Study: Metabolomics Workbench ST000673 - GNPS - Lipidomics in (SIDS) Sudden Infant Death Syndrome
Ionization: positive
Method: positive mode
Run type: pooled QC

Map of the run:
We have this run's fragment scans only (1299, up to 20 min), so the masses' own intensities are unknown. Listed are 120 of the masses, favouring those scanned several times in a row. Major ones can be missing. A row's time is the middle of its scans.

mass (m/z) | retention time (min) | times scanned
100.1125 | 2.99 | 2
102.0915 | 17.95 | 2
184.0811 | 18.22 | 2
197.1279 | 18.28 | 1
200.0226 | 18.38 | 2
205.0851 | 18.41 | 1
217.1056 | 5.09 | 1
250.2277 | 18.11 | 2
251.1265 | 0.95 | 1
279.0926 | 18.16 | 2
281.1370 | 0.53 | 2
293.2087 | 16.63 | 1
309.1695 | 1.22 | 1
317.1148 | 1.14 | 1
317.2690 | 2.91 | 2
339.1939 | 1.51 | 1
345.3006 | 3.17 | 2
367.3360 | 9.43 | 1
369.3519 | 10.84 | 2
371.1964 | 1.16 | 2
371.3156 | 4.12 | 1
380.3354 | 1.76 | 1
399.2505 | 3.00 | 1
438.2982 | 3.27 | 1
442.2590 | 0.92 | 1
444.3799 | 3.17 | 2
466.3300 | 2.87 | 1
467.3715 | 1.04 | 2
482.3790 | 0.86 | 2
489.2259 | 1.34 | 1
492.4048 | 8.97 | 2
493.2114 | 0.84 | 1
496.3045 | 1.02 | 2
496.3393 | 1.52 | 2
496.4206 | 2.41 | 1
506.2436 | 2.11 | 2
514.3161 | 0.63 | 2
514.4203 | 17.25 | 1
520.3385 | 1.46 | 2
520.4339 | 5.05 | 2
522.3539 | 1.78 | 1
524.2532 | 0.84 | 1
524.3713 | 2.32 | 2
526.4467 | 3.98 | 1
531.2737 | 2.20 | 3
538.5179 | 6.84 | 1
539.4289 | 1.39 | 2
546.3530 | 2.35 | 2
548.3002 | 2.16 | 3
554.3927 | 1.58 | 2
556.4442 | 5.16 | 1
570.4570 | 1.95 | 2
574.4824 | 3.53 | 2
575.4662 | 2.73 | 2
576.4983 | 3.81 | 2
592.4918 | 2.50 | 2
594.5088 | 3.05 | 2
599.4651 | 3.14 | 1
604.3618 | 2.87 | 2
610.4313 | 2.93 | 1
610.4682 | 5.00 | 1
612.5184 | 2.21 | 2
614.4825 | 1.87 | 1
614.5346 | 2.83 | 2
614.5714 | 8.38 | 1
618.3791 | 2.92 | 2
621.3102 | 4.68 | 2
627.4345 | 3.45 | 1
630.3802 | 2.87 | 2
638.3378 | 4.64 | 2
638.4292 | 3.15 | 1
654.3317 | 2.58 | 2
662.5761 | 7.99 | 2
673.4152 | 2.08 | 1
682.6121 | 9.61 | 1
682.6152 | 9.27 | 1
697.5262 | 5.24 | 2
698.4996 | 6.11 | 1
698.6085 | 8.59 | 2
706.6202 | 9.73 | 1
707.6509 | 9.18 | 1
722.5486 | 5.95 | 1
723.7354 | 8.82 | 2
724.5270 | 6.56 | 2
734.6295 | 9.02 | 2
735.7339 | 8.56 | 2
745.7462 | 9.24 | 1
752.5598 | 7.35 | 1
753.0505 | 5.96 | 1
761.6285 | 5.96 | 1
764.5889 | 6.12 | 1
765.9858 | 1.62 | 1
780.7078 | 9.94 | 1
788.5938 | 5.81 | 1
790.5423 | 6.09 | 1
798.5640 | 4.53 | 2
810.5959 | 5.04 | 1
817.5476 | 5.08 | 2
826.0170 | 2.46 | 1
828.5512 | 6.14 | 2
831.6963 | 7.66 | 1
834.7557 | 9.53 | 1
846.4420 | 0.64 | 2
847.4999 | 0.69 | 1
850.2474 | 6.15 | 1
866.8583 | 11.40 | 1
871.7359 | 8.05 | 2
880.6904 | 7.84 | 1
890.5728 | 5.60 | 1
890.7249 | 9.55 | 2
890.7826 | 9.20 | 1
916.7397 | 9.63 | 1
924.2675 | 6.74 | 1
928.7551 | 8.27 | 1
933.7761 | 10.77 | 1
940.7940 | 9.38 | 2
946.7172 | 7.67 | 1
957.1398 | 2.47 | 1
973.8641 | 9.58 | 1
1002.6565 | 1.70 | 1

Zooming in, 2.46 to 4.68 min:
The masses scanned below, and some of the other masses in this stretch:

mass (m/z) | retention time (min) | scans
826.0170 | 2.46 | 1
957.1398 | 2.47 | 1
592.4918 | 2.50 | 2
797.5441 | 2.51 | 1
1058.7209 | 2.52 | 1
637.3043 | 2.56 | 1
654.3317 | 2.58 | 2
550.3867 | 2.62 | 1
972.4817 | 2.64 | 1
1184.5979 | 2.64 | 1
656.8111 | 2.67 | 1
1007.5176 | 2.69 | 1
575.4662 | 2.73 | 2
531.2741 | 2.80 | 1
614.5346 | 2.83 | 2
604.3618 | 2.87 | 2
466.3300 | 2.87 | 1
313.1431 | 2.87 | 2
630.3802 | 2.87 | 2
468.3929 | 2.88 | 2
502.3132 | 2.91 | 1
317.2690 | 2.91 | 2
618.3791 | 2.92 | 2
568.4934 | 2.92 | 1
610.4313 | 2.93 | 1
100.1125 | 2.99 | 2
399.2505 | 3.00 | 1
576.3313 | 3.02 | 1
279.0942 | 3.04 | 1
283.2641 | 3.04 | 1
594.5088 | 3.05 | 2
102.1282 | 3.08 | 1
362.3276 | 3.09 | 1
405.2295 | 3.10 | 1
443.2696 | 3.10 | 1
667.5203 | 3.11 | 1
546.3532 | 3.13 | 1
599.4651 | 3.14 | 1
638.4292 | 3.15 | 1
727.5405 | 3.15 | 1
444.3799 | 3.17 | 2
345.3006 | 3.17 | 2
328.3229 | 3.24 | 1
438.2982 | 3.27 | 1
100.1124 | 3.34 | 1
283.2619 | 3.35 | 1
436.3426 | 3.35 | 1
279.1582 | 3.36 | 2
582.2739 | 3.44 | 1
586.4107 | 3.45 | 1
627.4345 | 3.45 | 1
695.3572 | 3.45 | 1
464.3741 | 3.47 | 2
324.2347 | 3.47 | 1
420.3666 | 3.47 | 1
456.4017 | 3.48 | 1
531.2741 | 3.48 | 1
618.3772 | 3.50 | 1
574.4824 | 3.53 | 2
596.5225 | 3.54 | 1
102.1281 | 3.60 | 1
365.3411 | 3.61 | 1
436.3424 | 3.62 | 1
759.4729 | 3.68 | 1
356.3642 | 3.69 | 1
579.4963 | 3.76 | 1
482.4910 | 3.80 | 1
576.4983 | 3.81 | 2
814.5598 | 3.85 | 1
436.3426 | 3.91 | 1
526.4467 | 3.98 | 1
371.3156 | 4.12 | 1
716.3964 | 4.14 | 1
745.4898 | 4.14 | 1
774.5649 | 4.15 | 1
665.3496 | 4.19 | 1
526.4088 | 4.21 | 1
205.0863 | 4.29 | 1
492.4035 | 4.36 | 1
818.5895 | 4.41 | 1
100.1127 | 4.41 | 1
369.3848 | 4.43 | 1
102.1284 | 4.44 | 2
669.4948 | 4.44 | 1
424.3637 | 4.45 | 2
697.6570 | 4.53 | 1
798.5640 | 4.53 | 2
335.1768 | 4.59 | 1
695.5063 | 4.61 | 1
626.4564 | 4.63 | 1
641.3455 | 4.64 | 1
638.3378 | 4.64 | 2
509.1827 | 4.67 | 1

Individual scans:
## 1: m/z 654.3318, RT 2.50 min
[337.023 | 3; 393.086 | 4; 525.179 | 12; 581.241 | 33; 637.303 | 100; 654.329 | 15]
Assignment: Mass differences fit NH3 to 637.303. Fragments: 637.303 C33H51O8P2+, 581.241 C29H43O8P2+, 525.179 C25H35O8P2+. Best ion formula, uncertain: C33H54NO8P2+. Estimated probability 0.51.
Structure candidates for C33H50O8P2 [M+NH4]+, most likely first: CC(C)(C)c1ccc(OP2(=O)OCC3(CO2)COP(=O)(Oc2ccc(C(C)(C)C)cc2C(C)(C)C)OC3)c(C(C)(C)C)c1 0.29; not listed 0.71

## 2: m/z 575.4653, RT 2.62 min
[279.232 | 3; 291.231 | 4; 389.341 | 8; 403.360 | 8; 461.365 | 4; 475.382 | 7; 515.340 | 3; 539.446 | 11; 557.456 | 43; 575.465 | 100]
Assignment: Best ion formula, uncertain: C36H63O5+. This ion alone may not settle the call. Estimated probability 0.65.

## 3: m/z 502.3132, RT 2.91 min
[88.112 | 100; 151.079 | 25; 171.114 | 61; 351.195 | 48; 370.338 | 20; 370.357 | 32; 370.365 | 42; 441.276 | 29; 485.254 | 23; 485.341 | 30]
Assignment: Fragments with one fitting formula: 88.112 C5H14N+. Formula: undetermined. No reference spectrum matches.

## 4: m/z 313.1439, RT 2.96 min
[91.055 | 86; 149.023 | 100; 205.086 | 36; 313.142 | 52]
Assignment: Assigned ions: 205.086 C12H13O3+, 149.023 C8H5O3+, 91.055 C7H7+. [M+H]+ of C19H20O4; probably Benzyl butyl phthalate, CCCCOC(=O)c1ccccc1C(=O)OCc1ccccc1 or a near isomer. Estimated probability 0.81. Class: Benzene and substituted derivatives.
Structure candidates for C19H20O4 [M+H]+, most likely first: Benzyl butyl phthalate, CCCCOC(=O)c1ccccc1C(=O)OCc1ccccc1 0.45; not listed 0.55

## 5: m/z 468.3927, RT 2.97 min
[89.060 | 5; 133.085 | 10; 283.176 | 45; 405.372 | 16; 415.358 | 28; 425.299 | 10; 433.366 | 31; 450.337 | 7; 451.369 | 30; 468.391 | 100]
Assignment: Mass differences fit NH3 to 451.369. Best ion formula, uncertain: C24H54NO7+. This scan alone may not settle the call.

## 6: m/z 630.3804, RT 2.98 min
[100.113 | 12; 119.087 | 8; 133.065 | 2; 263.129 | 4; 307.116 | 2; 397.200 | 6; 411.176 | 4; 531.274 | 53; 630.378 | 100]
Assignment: Fragments with one fitting formula: 119.087 C9H11+, 100.113 C6H14N+. Formula: undetermined. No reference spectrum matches.

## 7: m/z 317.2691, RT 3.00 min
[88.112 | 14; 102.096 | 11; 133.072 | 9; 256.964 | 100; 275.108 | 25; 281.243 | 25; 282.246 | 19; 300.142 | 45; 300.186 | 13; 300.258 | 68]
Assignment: Best ion formula, uncertain: C18H37O4+. This scan alone may not settle the call. Some main peaks are unassigned, so the spectrum may be mixed.

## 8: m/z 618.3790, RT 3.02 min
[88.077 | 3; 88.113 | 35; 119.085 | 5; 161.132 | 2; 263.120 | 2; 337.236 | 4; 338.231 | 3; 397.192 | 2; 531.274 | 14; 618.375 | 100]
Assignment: Fragments with one fitting formula: 161.132 C12H17+, 88.113 C5H14N+. Ranked ion formulas (unconfirmed): C38H52NO6+, score 0.24. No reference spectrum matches.

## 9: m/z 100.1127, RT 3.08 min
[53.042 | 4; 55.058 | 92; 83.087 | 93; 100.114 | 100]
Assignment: Mass differences fit NH3 to 83.087. Fragments with one fitting formula: 83.087 C6H11+. Formula: undetermined. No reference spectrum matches.

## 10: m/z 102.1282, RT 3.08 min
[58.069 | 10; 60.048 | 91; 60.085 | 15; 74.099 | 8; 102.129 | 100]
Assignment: Best ion formula, uncertain: C6H16N+.

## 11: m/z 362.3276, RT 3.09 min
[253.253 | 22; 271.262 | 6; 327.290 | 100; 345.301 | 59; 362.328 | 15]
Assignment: Mass differences fit NH3 to 345.301, H2O + NH3 to 327.290. Fragment formulas: 345.301 C20H41O4+, 327.290 C20H39O3+. Probably MG 17:0, C20H40O4, as [M+NH4]+. Estimated probability 0.83.

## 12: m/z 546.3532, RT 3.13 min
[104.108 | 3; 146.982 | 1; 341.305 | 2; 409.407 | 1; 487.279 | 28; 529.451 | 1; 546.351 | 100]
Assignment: Mass differences fit C3H9N to 487.279. Assigned ions: 487.279 C23H45NaO7P+, 341.305 C21H41O3+, 146.982 C2H5NaO4P+, 104.108 C5H14NO+. Probably LPC 18:0, C26H54NO7P, as [M+Na]+. Estimated probability 0.72.

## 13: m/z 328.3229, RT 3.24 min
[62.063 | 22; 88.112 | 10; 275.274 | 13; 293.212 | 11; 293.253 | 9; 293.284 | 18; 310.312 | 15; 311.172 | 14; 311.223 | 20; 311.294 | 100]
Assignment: Ion formula C20H42NO2+; adduct and structure open. Estimated probability 0.98.
Structure candidates for C20H41NO2 [M+H]+, most likely first: NAE 18:0, CCCCCCCCCCCCCCCCCC(=O)NCCO 0.28; not listed 0.72

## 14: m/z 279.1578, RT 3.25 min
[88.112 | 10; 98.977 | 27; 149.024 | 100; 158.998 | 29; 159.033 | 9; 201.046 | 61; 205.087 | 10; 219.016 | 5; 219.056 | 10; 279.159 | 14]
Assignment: Reads as calcium adduct ion (CaC10H27N2O4+). Estimated probability 0.73.

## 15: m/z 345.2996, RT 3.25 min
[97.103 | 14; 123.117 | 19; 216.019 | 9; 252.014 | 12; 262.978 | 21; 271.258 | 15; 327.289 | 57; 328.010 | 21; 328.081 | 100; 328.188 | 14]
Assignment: Comes out with scan 11, and the two masses fit one molecule, C20H40O4, as [M+NH4]+ there and [M+H]+ here. So this ion is probably C20H41O4+.

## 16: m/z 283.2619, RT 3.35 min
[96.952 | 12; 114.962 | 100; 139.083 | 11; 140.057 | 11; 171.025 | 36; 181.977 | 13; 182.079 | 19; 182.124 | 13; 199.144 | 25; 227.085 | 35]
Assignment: Best ion formula, uncertain: C18H35O2+. This spectrum alone may not be enough to confirm it. Some main peaks are unassigned, so the spectrum may be mixed.

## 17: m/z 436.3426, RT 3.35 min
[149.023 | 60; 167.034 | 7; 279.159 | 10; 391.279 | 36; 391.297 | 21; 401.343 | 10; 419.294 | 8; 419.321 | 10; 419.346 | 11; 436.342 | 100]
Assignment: Fragments: 279.159 C16H23O4+, 167.034 C8H7O4+, 149.023 C8H5O3+. C26H46NO4+; most likely C26H42O4 as [M+NH4]+. No structure assigned.

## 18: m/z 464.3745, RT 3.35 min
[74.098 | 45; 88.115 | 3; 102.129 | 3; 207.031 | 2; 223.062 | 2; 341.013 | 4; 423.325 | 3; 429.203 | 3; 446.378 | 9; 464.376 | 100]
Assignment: Fragments with one fitting formula: 102.129 C6H16N+, 74.098 C4H12N+. Ranked ion formulas (unconfirmed): C28H50NO4+, score 0.42. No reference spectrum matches.

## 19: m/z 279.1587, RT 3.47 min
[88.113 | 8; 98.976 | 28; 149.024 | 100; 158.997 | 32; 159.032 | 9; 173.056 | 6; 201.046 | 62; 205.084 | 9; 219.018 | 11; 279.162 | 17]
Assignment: Reads as calcium adduct ion (CaC10H27N2O4+). Estimated probability 0.73.

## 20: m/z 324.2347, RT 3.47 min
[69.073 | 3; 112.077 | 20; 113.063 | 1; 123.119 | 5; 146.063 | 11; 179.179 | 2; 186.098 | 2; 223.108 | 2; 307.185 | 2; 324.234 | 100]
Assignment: Fragments with one fitting formula: 112.077 C6H10NO+. Ranked ion formulas (unconfirmed): C19H34NOS+, score 0.47. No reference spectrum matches.

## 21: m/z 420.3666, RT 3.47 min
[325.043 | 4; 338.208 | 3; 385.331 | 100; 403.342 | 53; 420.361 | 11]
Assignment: Fragment formulas: 403.342 C23H47O5+, 385.331 C23H45O4+. C23H50NO5+; most likely C23H46O5 as [M+NH4]+. No structure assigned. Estimated probability 0.95.
Structure candidates for C23H46O5 [M+NH4]+, most likely first: [3-hydroxy-2,2-bis(hydroxymethyl)propyl] octadecanoate, CCCCCCCCCCCCCCCCCC(=O)OCC(CO)(CO)CO 0.07; CC(C)CCCCCCCCCCCCCCC(=O)OCC(CO)(CO)CO 0.05; not listed 0.88

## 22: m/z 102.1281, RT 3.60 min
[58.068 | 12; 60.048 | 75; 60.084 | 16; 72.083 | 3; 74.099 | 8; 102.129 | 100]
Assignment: Best ion formula, uncertain: C6H16N+. Some main peaks are unassigned, so the spectrum may be mixed.

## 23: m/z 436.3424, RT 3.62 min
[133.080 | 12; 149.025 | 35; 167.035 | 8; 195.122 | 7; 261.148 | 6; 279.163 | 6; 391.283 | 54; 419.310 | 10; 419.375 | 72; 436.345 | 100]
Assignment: Mass differences fit C2H7N to 391.283. Ion formula C26H46NO4+; adduct and structure open. This scan alone may not settle the call.

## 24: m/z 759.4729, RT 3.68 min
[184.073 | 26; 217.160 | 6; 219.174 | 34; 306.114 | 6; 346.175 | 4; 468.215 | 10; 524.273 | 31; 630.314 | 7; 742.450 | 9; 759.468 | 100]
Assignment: Mass differences fit NH3 to 742.450. Formula: undetermined. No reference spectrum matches.

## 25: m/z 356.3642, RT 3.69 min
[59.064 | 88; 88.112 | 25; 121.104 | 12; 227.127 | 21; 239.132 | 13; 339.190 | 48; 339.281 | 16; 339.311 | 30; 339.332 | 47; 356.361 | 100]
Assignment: Fragments with one fitting formula: 88.112 C5H14N+. Formula: undetermined. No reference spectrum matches.

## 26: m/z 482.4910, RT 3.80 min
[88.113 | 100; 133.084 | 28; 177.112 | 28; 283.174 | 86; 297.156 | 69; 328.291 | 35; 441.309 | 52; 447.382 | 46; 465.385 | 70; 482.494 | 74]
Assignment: Fragments with one fitting formula: 88.113 C5H14N+. Formula: undetermined. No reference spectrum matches.

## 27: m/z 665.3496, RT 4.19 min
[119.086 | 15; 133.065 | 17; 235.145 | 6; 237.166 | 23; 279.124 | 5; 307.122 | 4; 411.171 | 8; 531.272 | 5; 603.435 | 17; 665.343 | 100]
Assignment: Fragments with one fitting formula: 119.086 C9H11+. Formula: undetermined. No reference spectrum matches.

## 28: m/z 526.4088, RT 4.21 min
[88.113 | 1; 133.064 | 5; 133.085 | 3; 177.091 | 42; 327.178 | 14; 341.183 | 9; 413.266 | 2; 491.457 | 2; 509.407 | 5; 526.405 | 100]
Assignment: Ranked ion formulas (unconfirmed): C30H56NO6+, score 0.53. If C30H56NO6+: assigned ions: 327.178 C17H27O6+, 177.091 C11H13O2+. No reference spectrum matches.

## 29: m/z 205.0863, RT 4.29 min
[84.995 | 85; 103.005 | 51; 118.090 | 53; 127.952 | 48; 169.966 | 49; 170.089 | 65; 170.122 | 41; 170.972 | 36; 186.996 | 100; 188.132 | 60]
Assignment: Best ion formula, uncertain: C12H13O3+. This spectrum alone may not be enough to confirm it. Some main peaks are unassigned, so the spectrum may be mixed.

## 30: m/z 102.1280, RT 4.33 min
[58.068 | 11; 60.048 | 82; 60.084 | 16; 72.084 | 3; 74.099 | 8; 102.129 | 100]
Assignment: Best ion formula, uncertain: C6H16N+.

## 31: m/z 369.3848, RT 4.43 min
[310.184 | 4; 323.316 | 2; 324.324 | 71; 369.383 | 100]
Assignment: Ion formula C23H49N2O+; adduct and structure open. Estimated probability 1.00.
Structure candidates for C23H48N2O [M+H]+, most likely first: Stearamidopropyl dimethylamine, CCCCCCCCCCCCCCCCCC(=O)NCCCN(C)C 0.18; N-[3-(dimethylamino)propyl]-16-methylheptadecanamide, CC(C)CCCCCCCCCCCCCCC(=O)NCCCN(C)C 0.14; N-[1-(dimethylamino)propan-2-yl]octadecanamide, CCCCCCCCCCCCCCCCCC(=O)NC(C)CN(C)C 0.04; not listed 0.64

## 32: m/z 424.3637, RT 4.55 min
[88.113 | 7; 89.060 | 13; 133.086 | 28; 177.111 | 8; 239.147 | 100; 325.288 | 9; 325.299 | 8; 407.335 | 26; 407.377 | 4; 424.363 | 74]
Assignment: Best ion formula, uncertain: C22H50NO6+. This spectrum alone may not be enough to confirm it.

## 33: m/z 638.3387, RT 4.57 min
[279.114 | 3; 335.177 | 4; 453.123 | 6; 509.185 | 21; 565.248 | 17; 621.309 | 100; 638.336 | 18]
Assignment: Assigned product ions: 621.309 C33H51O7P2+, 565.248 C29H43O7P2+, 509.185 C25H35O7P2+, 453.123 C21H27O7P2+. Best ion formula, uncertain: C33H54NO7P2+. Estimated probability 0.59.
Structure candidates for C33H50O7P2 [M+NH4]+, most likely first: CC(C)(C)c1ccc(OP2OCC3(CO2)COP(=O)(Oc2ccc(C(C)(C)C)cc2C(C)(C)C)OC3)c(C(C)(C)C)c1 0.34; not listed 0.66

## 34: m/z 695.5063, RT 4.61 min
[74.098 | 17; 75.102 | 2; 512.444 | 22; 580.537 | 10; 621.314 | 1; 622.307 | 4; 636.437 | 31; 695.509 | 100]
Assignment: C37H73N2NaO6P+; most likely C37H73N2O6P as [M+Na]+. No structure assigned. Estimated probability 0.97. Class: Sphingolipids.

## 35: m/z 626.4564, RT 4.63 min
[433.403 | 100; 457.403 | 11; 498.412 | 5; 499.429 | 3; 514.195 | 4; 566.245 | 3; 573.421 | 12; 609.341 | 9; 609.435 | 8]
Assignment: C35H64NO8+; most likely C35H60O8 as [M+NH4]+. No structure assigned. Estimated probability 0.80.
Structure candidates for C35H60O8 [M+NH4]+, most likely first: CCCCCCCCCCCCCCCCCCCCCCCc1cc(O)cc(OC2OC(C(=O)O)C(O)C(O)C2O)c1 (in silico) 0.14; CCCCCCCCCCCCCCCCCCCCCc1cc(OC)c(C)c(OC2OC(C(=O)O)C(O)C(O)C2O)c1 (in silico) 0.03; not listed 0.83

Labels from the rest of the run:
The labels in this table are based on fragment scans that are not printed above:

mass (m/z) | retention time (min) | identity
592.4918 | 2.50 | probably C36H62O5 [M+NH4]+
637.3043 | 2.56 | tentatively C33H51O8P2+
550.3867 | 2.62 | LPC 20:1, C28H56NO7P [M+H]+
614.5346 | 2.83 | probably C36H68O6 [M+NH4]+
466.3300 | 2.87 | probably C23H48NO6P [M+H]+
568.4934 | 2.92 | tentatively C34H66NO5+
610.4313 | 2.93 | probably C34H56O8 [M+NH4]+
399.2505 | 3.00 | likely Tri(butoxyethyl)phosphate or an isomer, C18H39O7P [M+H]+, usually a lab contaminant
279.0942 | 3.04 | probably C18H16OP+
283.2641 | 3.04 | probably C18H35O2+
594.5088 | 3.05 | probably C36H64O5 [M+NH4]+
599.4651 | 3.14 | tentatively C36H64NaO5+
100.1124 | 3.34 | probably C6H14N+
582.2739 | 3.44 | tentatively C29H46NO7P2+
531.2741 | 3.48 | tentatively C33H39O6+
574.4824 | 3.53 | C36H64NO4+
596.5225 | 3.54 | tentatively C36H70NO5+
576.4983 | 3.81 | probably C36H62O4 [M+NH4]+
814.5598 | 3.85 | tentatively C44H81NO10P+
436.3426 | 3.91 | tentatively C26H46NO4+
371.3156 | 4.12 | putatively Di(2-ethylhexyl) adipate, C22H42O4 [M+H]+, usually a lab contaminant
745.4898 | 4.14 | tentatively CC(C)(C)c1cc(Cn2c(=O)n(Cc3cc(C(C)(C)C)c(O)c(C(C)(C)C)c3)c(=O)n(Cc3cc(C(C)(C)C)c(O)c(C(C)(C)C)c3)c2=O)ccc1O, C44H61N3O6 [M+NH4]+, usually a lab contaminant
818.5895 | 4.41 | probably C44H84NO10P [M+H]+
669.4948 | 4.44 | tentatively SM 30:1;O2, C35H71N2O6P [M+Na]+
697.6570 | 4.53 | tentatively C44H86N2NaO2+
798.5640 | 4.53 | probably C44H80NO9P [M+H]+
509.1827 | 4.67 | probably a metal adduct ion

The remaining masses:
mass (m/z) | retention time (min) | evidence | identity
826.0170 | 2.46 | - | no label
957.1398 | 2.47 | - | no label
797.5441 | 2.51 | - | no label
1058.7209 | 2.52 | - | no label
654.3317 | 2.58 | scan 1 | tentatively C33H54NO8P2+
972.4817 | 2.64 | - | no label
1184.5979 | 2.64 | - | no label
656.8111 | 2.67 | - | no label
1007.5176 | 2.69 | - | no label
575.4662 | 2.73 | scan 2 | tentatively C36H63O5+
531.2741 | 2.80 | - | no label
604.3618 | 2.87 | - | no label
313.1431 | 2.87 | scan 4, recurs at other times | likely Benzyl butyl phthalate or an isomer, C19H20O4 [M+H]+, usually a lab contaminant (perhaps background, or a peak's tail)
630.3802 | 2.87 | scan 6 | no label
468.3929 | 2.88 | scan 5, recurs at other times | tentatively C24H54NO7+ (perhaps background, or a peak's tail)
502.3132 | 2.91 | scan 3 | no label
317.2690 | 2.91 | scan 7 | tentatively C18H37O4+ (the spectrum may be mixed)
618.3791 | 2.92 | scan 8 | no label
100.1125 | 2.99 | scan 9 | no label
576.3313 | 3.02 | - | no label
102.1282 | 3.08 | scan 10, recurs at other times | tentatively C6H16N+ (perhaps background, or a peak's tail)
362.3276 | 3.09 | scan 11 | likely MG 17:0, C20H40O4 [M+NH4]+
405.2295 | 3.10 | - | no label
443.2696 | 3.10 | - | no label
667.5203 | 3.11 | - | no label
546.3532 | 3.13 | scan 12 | likely LPC 18:0, C26H54NO7P [M+Na]+
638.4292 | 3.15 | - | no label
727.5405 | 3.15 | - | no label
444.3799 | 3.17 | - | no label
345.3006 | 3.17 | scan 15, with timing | probably [M+H]+ of the molecule that gives 362.3276 (likely MG 17:0)
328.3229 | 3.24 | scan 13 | C20H42NO2+
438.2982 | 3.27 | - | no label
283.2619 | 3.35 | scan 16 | tentatively C18H35O2+ (the spectrum may be mixed)
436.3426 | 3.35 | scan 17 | probably C26H42O4 [M+NH4]+
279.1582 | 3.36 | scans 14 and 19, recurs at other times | probably a calcium adduct ion (perhaps background, or a peak's tail)
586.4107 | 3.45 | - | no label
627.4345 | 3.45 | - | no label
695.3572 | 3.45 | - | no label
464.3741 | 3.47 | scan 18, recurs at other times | no label (perhaps background, or a peak's tail)
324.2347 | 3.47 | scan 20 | no label
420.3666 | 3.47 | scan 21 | probably C23H46O5 [M+NH4]+
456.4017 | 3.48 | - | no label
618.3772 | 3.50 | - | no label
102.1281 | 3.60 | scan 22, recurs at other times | tentatively C6H16N+ (the spectrum may be mixed) (perhaps background, or a peak's tail)
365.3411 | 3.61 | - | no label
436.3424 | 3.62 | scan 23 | probably C26H46NO4+
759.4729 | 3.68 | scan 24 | no label
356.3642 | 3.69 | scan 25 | no label
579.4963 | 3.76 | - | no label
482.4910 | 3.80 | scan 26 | no label
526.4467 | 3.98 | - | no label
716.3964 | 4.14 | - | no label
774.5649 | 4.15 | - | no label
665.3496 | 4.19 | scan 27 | no label
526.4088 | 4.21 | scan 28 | no label
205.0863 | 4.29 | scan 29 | tentatively C12H13O3+ (the spectrum may be mixed)
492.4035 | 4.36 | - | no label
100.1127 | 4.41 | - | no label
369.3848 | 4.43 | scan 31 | C23H49N2O+
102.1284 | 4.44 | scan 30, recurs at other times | tentatively C6H16N+ (perhaps background, or a peak's tail)
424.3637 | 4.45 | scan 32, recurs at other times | tentatively C22H50NO6+ (perhaps background, or a peak's tail)
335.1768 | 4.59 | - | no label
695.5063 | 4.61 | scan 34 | probably C37H73N2O6P [M+Na]+
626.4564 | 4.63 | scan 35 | probably C35H60O8 [M+NH4]+
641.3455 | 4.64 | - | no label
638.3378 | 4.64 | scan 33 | tentatively C33H54NO7P2+

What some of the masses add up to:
- At 3.09 min, 2 masses probably come from one molecule, likely MG 17:0 (C20H40O4): 362.3276 [M+NH4]+ and 345.3006 [M+H]+.